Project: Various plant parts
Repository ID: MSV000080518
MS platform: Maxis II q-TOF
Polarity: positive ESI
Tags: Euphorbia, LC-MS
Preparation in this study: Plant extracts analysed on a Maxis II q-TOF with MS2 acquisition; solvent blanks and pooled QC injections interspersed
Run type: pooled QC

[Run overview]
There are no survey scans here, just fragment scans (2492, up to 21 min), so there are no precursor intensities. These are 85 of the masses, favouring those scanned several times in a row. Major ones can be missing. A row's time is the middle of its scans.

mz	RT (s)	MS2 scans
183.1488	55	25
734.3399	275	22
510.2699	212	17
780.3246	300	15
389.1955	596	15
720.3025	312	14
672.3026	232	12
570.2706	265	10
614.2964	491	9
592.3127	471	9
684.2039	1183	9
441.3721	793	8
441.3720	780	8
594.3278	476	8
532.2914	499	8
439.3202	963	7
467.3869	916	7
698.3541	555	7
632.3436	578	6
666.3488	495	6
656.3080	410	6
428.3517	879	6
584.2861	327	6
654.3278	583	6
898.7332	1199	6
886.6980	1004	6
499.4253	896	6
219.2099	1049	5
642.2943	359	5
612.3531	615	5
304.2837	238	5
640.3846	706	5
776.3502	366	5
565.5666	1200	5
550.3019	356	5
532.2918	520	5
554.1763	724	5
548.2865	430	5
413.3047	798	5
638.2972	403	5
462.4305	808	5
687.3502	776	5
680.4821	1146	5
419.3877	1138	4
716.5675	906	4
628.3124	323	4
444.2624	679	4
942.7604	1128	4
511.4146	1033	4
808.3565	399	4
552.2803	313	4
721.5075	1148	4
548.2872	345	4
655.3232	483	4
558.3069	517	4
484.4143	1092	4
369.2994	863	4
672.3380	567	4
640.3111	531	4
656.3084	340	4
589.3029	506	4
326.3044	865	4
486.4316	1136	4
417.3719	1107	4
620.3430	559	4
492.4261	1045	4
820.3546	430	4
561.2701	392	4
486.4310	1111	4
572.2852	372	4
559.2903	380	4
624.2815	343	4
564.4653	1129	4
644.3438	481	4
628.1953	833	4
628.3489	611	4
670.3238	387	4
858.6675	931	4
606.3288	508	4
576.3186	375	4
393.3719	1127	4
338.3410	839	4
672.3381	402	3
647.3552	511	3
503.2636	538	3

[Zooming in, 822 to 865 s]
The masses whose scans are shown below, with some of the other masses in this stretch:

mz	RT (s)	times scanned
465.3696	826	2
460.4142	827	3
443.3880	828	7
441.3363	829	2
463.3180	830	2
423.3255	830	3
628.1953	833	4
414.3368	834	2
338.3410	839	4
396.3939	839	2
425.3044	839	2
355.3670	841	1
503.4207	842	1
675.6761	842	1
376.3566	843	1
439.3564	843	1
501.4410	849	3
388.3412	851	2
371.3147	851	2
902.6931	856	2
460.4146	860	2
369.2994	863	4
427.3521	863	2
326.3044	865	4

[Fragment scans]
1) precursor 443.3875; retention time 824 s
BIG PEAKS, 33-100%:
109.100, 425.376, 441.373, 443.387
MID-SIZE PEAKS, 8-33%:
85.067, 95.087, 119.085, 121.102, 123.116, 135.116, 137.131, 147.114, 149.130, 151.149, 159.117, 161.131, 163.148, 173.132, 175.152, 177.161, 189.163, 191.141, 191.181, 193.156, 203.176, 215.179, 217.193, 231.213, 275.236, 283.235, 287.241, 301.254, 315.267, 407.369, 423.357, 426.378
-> The ion is C30H51O2+. Estimated probability 1.00.
Annotated peaks:
- 443.387 C30H51O2+ precursor
- 425.376 C30H49O+ loss of H2O
- 407.369 C30H47+ loss of 2 H2O
- 315.267 C22H35O+
- 301.254 C21H33O+
- 275.236 C19H31O+
- 231.213 C17H27+
- 217.193 C16H25+
- 215.179 C16H23+
- 193.156 C13H21O+
- 191.181 C14H23+
- 191.141 C13H19O+
- 189.163 C14H21+
- 173.132 C13H17+
- 163.148 C12H19+
- 161.131 C12H17+
- 159.117 C12H15+
- 151.149 C11H19+
- 149.130 C11H17+
- 137.131 C10H17+
- 135.116 C10H15+
- 123.116 C9H15+
- 121.102 C9H13+
- 119.085 C9H11+
- 109.100 C8H13+
- 95.087 C7H11+

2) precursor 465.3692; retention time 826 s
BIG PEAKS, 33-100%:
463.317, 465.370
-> The ion is C30H50NaO2+. Another ion of the same compound would help confirm this.

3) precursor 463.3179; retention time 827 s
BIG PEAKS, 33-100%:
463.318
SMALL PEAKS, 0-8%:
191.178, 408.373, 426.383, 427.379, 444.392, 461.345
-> The ion is C29H44NaO3+. Another ion of the same compound would help confirm this.

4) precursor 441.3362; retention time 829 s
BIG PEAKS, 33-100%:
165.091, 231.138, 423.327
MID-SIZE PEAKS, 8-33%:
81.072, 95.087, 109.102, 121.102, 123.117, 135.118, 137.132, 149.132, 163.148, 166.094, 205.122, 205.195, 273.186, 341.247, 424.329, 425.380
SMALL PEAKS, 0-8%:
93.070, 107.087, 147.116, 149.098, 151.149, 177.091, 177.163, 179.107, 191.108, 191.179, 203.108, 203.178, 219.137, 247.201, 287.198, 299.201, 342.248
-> Likely formula C29H44O3 ([M+H]+, ion C29H45O3+). Estimated probability 0.77. Class: Prenol lipids.
Annotated peaks:
- 423.327 C29H43O2+ loss of H2O
- 341.247 C23H33O2+
- 299.201 C20H27O2+
- 287.198 C19H27O2+
- 273.186 C18H25O2+
- 231.138 C15H19O2+
- 219.137 C14H19O2+
- 205.195 C15H25+
- 205.122 C13H17O2+
- 203.178 C15H23+
- 203.108 C13H15O2+
- 191.179 C14H23+
- 191.108 C12H15O2+
- 179.107 C11H15O2+
- 177.163 C13H21+
- 177.091 C11H13O2+
- 165.091 C10H13O2+
- 163.148 C12H19+
- 151.149 C11H19+
- 149.132 C11H17+
- 149.098 C10H13O+
- 147.116 C11H15+
- 137.132 C10H17+
- 135.118 C10H15+
- 123.117 C9H15+
- 121.102 C9H13+
- 109.102 C8H13+
- 107.087 C8H11+
- 95.087 C7H11+
- 93.070 C7H9+
- 81.072 C6H9+
Chance of each structure for C29H44O3 [M+H]+:
- Vatiquinone, CC(C)=CCCC(C)=CCCC(C)=CCCC(C)(O)CCC1=C(C)C(=O)C(C)=C(C)C1=O: 0.18
- 13'-hydroxy-alpha-tocotrienol, CC(=CCCC(C)=CCCC(C)=CCCC1(C)CCc2c(C)c(O)c(C)c(C)c2O1)CO: 0.06
- other: 0.76

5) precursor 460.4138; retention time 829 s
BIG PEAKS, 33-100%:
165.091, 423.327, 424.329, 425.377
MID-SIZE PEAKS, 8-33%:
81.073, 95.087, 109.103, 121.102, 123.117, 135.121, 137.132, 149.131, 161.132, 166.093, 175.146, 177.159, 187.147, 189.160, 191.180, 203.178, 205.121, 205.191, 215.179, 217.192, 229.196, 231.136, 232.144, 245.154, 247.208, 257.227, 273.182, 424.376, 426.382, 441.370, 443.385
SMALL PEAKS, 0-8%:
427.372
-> Likely formula C30H50O2 ([M+NH4]+, ion C30H54NO2+). Estimated probability 0.96.
Annotated peaks:
- 443.385 C30H51O2+ loss of NH3
- 425.377 C30H49O+ loss of H2O + NH3
- 257.227 C19H29+
- 247.208 C17H27O+
- 245.154 C16H21O2+
- 231.136 C15H19O2+
- 229.196 C17H25+
- 217.192 C16H25+
- 215.179 C16H23+
- 205.121 C13H17O2+
- 203.178 C15H23+
- 191.180 C14H23+
- 187.147 C14H19+
- 175.146 C13H19+
- 165.091 C10H13O2+
- 161.132 C12H17+
- 149.131 C11H17+
- 137.132 C10H17+
- 123.117 C9H15+
- 121.102 C9H13+
- 109.103 C8H13+
- 95.087 C7H11+

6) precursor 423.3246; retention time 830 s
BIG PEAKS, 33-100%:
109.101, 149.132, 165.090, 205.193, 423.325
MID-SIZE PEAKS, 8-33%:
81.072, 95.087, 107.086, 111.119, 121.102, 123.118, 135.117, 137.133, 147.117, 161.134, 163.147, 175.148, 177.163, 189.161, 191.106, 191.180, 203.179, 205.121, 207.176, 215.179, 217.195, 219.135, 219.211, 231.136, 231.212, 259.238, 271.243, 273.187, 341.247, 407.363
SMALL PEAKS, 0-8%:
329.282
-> Comes out with scan 4, and together they fit one molecule, C29H44O3, as [M+H]+ there and [M+H-H2O]+ here. So this ion is probably C29H43O2+.
Annotated peaks:
- 423.325 C29H43O2+ precursor
- 341.247 C23H33O2+ loss of C6H10
- 329.282 C23H37O+ loss of C6H6O
- 273.187 C18H25O2+
- 271.243 C20H31+
- 231.212 C17H27+
- 231.136 C15H19O2+
- 219.211 C16H27+
- 219.135 C14H19O2+
- 217.195 C16H25+
- 215.179 C16H23+
- 207.176 C14H23O+
- 205.193 C15H25+
- 205.121 C13H17O2+
- 203.179 C15H23+
- 191.180 C14H23+
- 191.106 C12H15O2+
- 189.161 C14H21+
- 177.163 C13H21+
- 175.148 C13H19+
- 165.090 C10H13O2+
- 163.147 C12H19+
- 161.134 C12H17+
- 149.132 C11H17+
- 147.117 C11H15+
- 137.133 C10H17+
- 135.117 C10H15+
- 123.118 C9H15+
- 121.102 C9H13+
- 109.101 C8H13+
- 107.086 C8H11+
- 95.087 C7H11+

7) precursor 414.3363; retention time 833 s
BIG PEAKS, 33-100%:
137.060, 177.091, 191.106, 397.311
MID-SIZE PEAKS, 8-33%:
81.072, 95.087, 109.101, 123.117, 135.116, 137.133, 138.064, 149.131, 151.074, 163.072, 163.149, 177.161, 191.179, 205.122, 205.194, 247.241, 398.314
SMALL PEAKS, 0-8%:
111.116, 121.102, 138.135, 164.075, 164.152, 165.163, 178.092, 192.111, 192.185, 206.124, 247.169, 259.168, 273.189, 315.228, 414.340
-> Tentatively delta-Tocotrienol, CC(C)=CCCC(C)=CCCC(C)=CCCC1(C)CCc2cc(O)cc(C)c2O1 or a related isomer (C27H40O2, [M+NH4]+). Estimated probability 0.69.
Annotated peaks:
- 414.340 C27H44NO2+ precursor
- 397.311 C27H41O2+ loss of NH3
- 315.228 C21H31O2+ loss of C6H13N
- 259.168 C17H23O2+
- 247.241 C18H31+
- 247.169 C16H23O2+
- 205.194 C15H25+
- 205.122 C13H17O2+
- 191.179 C14H23+
- 191.106 C12H15O2+
- 177.161 C13H21+
- 177.091 C11H13O2+
- 165.163 C12H21+
- 163.149 C12H19+
- 151.074 C9H11O2+
- 149.131 C11H17+
- 137.133 C10H17+
- 137.060 C8H9O2+
- 135.116 C10H15+
- 123.117 C9H15+
- 121.102 C9H13+
- 111.116 C8H15+
- 109.101 C8H13+
- 95.087 C7H11+
Chance of each structure for C27H40O2 [M+NH4]+:
- delta-Tocotrienol, CC(C)=CCCC(C)=CCCC(C)=CCCC1(C)CCc2cc(O)cc(C)c2O1: 0.13
- CC(C)=CCCC(C)=CCCC(C)=CCCC1(C)CCc2cc(O)c(C)cc2O1: 0.05
- CC(C)=CCCC(C)=CCCC(C)=CCCC1(C)CCc2c(ccc(O)c2C)O1: 0.04
- CC(C)=CCCC(C)=CCCC(C)=CCCC1(C)CCc2c(C)ccc(O)c2O1: 0.03
- other: 0.75

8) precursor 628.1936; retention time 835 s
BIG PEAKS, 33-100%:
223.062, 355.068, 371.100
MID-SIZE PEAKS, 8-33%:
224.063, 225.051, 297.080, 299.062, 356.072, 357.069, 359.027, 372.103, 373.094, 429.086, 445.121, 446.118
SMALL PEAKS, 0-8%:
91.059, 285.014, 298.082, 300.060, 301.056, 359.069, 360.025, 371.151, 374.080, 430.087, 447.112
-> Reads as siloxane background ion. Estimated probability 0.95.

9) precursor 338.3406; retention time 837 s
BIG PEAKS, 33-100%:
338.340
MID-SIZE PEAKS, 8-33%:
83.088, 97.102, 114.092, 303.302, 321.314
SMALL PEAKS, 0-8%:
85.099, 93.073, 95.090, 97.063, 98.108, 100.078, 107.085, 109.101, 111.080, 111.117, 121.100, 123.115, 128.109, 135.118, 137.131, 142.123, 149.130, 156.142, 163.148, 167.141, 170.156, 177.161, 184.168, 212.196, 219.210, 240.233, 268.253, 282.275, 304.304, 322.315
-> Likely formula C22H43NO ([M+H]+, ion C22H44NO+). Estimated probability 0.97.
Annotated peaks:
- 338.340 C22H44NO+ precursor
- 321.314 C22H41O+ loss of NH3
- 303.302 C22H39+ loss of H2O + NH3
- 240.233 C15H30NO+ loss of C7H14
- 184.168 C11H22NO+
- 167.141 C11H19O+
- 163.148 C12H19+
- 142.123 C8H16NO+
- 137.131 C10H17+
- 135.118 C10H15+
- 123.115 C9H15+
- 121.100 C9H13+
- 114.092 C6H12NO+
- 111.117 C8H15+
- 111.080 C7H11O+
- 109.101 C8H13+
- 107.085 C8H11+
- 97.102 C7H13+
- 97.063 C6H9O+
- 85.099 C6H13+

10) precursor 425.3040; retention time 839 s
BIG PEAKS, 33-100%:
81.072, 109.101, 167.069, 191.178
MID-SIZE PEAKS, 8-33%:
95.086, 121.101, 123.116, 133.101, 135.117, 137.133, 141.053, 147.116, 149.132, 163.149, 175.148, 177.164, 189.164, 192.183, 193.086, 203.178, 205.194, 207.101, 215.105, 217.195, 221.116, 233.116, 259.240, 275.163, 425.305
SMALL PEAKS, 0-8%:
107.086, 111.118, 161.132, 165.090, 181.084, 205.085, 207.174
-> The ion is C28H41O3+. Estimated probability 1.00.
Annotated peaks:
- 425.305 C28H41O3+ precursor
- 275.163 C17H23O3+
- 259.240 C19H31+
- 233.116 C14H17O3+
- 221.116 C13H17O3+
- 217.195 C16H25+
- 215.105 C14H15O2+
- 207.174 C14H23O+
- 207.101 C12H15O3+
- 205.194 C15H25+
- 205.085 C12H13O3+
- 203.178 C15H23+
- 193.086 C11H13O3+
- 191.178 C14H23+
- 189.164 C14H21+
- 181.084 C10H13O3+
- 177.164 C13H21+
- 175.148 C13H19+
- 167.069 C9H11O3+
- 165.090 C10H13O2+
- 163.149 C12H19+
- 161.132 C12H17+
- 149.132 C11H17+
- 147.116 C11H15+
- 141.053 C7H9O3+
- 137.133 C10H17+
- 135.117 C10H15+
- 133.101 C10H13+
- 123.116 C9H15+
- 121.101 C9H13+
- 111.118 C8H15+
- 109.101 C8H13+
- 107.086 C8H11+
- 95.086 C7H11+
Chance of each structure for C28H40O3 [M+H]+:
- COC1=CC(=O)C(C)=C(CC=C(C)CCC=C(C)CCC=C(C)CCC=C(C)C)C1=O: 0.26
- other: 0.74

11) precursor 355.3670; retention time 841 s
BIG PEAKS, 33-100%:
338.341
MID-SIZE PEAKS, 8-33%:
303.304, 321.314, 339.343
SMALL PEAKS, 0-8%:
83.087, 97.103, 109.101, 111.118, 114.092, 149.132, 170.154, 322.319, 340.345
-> Elutes with scan 9, and together they fit one molecule, C22H43NO, as [M+H]+ there and [M+NH4]+ here. So this ion is probably C22H47N2O+.
Annotated peaks:
- 338.341 C22H44NO+ loss of NH3

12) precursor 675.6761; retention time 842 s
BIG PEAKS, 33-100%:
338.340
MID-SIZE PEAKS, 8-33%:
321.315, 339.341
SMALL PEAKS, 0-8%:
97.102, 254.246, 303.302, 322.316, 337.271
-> Comes out with scan 9, and the two masses fit one molecule, C22H43NO, as [M+H]+ there and [2M+H]+ here. So this ion is probably C44H87N2O2+.
Annotated peaks:
- 338.340 C22H44NO+
- 321.315 C22H41O+

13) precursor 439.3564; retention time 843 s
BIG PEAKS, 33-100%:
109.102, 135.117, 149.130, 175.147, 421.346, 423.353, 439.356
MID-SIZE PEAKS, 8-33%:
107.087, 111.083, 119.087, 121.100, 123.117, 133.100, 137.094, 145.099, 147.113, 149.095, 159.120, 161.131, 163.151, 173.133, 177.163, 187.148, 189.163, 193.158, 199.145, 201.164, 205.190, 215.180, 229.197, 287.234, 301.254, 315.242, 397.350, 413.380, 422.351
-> The ion is C30H47O2+. Estimated probability 0.99.
Annotated peaks:
- 439.356 C30H47O2+ precursor
- 421.346 C30H45O+ loss of H2O
- 397.350 C28H45O+ loss of C2H2O
- 301.254 C21H33O+
- 287.234 C20H31O+
- 229.197 C17H25+
- 215.180 C16H23+
- 201.164 C15H21+
- 199.145 C15H19+
- 193.158 C13H21O+
- 189.163 C14H21+
- 187.148 C14H19+
- 177.163 C13H21+
- 175.147 C13H19+
- 173.133 C13H17+
- 161.131 C12H17+
- 149.095 C10H13O+
- 137.094 C9H13O+
- 135.117 C10H15+
- 133.100 C10H13+
- 123.117 C9H15+
- 121.100 C9H13+
- 119.087 C9H11+
- 109.102 C8H13+
- 107.087 C8H11+

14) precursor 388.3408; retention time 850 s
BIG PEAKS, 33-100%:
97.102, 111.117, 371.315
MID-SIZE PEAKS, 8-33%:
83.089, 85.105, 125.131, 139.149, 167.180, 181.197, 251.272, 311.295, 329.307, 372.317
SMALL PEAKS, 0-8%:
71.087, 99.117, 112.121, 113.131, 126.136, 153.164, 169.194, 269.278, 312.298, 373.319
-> Likely formula C22H42O4 ([M+NH4]+, ion C22H46NO4+). Estimated probability 0.99.
Annotated peaks:
- 371.315 C22H43O4+ loss of NH3
- 329.307 C20H41O3+ loss of C2H5NO
- 311.295 C20H39O2+ loss of C2H7NO2
- 251.272 C18H35+
- 167.180 C12H23+
- 153.164 C11H21+
- 139.149 C10H19+
- 125.131 C9H17+
- 111.117 C8H15+
- 97.102 C7H13+

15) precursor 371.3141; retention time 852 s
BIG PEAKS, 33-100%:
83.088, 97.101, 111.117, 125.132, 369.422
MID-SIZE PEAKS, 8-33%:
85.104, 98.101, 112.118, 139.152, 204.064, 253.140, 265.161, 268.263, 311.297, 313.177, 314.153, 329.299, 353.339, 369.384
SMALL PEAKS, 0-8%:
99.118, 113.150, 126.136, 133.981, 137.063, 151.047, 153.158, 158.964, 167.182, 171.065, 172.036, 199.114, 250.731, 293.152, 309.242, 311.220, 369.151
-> Elutes with scan 14, and together they fit one molecule, C22H42O4, as [M+NH4]+ there and [M+H]+ here. The ion is then C22H43O4+.
Annotated peaks:
- 311.297 C20H39O2+ loss of C2H4O2
- 309.242 C19H33O3+
- 125.132 C9H17+
- 111.117 C8H15+
- 99.118 C7H15+
- 97.101 C7H13+

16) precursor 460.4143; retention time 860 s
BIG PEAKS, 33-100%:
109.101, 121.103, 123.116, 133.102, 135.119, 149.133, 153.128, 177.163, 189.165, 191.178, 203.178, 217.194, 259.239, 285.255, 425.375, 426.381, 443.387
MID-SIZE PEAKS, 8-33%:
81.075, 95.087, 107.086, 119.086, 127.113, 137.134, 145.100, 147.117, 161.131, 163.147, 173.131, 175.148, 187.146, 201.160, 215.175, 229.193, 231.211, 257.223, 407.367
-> Likely formula C30H50O2 ([M+NH4]+, ion C30H54NO2+). Estimated probability 0.90.
Annotated peaks:
- 443.387 C30H51O2+ loss of NH3
- 425.375 C30H49O+ loss of H2O + NH3
- 407.367 C30H47+ loss of 2 H2O + NH3
- 285.255 C21H33+
- 259.239 C19H31+
- 257.223 C19H29+
- 231.211 C17H27+
- 229.193 C17H25+
- 217.194 C16H25+
- 203.178 C15H23+
- 191.178 C14H23+
- 189.165 C14H21+
- 187.146 C14H19+
- 177.163 C13H21+
- 175.148 C13H19+
- 173.131 C13H17+
- 163.147 C12H19+
- 161.131 C12H17+
- 153.128 C10H17O+
- 149.133 C11H17+
- 147.117 C11H15+
- 145.100 C11H13+
- 137.134 C10H17+
- 133.102 C10H13+
- 127.113 C8H15O+
- 123.116 C9H15+
- 121.103 C9H13+
- 119.086 C9H11+
- 109.101 C8H13+
- 107.086 C8H11+
- 95.087 C7H11+

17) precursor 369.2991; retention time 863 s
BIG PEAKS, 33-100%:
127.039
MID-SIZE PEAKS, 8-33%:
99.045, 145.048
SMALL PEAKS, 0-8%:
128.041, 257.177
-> Likely formula C22H40O4 ([M+H]+, ion C22H41O4+). Estimated probability 0.97.
Annotated peaks:
- 257.177 C14H25O4+
- 145.048 C6H9O4+
- 127.039 C6H7O3+
- 99.045 C5H7O2+

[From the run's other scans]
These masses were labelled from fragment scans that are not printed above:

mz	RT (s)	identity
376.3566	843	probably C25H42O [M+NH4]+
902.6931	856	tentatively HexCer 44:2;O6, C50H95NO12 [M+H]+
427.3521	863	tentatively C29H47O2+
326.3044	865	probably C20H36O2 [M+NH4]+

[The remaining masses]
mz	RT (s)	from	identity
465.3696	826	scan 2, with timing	probably [M+Na]+ of the molecule that gives 460.4142 (C30H50O2)
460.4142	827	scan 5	probably C30H50O2 [M+NH4]+
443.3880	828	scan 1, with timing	probably [M+H]+ of the molecule that gives 460.4142 (C30H50O2)
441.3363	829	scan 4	probably C29H44O3 [M+H]+
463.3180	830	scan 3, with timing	probably [M+Na]+ of the molecule that gives 441.3363 (C29H44O3)
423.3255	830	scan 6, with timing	probably [M+H-H2O]+ of the molecule that gives 441.3363 (C29H44O3)
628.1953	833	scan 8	probably a siloxane background ion
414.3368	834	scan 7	tentatively delta-Tocotrienol or an isomer, C27H40O2 [M+NH4]+
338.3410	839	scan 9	probably C22H43NO [M+H]+
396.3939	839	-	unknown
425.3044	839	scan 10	C28H41O3+
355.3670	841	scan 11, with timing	probably [M+NH4]+ of the molecule that gives 338.3410 (C22H43NO)
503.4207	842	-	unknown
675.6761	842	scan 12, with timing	probably [2M+H]+ of the molecule that gives 338.3410 (C22H43NO)
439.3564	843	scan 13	C30H47O2+
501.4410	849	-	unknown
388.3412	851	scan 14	probably C22H42O4 [M+NH4]+
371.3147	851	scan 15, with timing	probably [M+H]+ of the molecule that gives 388.3412 (C22H42O4)
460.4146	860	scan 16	probably C30H50O2 [M+NH4]+
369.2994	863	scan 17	probably C22H40O4 [M+H]+

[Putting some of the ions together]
- At 827 s, 3 masses probably come from one molecule, C30H50O2: 460.4142 [M+NH4]+, 443.3880 [M+H]+ and 465.3696 [M+Na]+.
- At 829 s, 3 masses probably come from one molecule, C29H44O3: 441.3363 [M+H]+, 463.3180 [M+Na]+ and 423.3255 [M+H-H2O]+.
- At 839 s, 3 masses probably come from one molecule, C22H43NO: 338.3410 [M+H]+, 355.3670 [M+NH4]+ and 675.6761 [2M+H]+.
- At 851 s, 2 masses probably come from one molecule, C22H42O4: 388.3412 [M+NH4]+ and 371.3147 [M+H]+.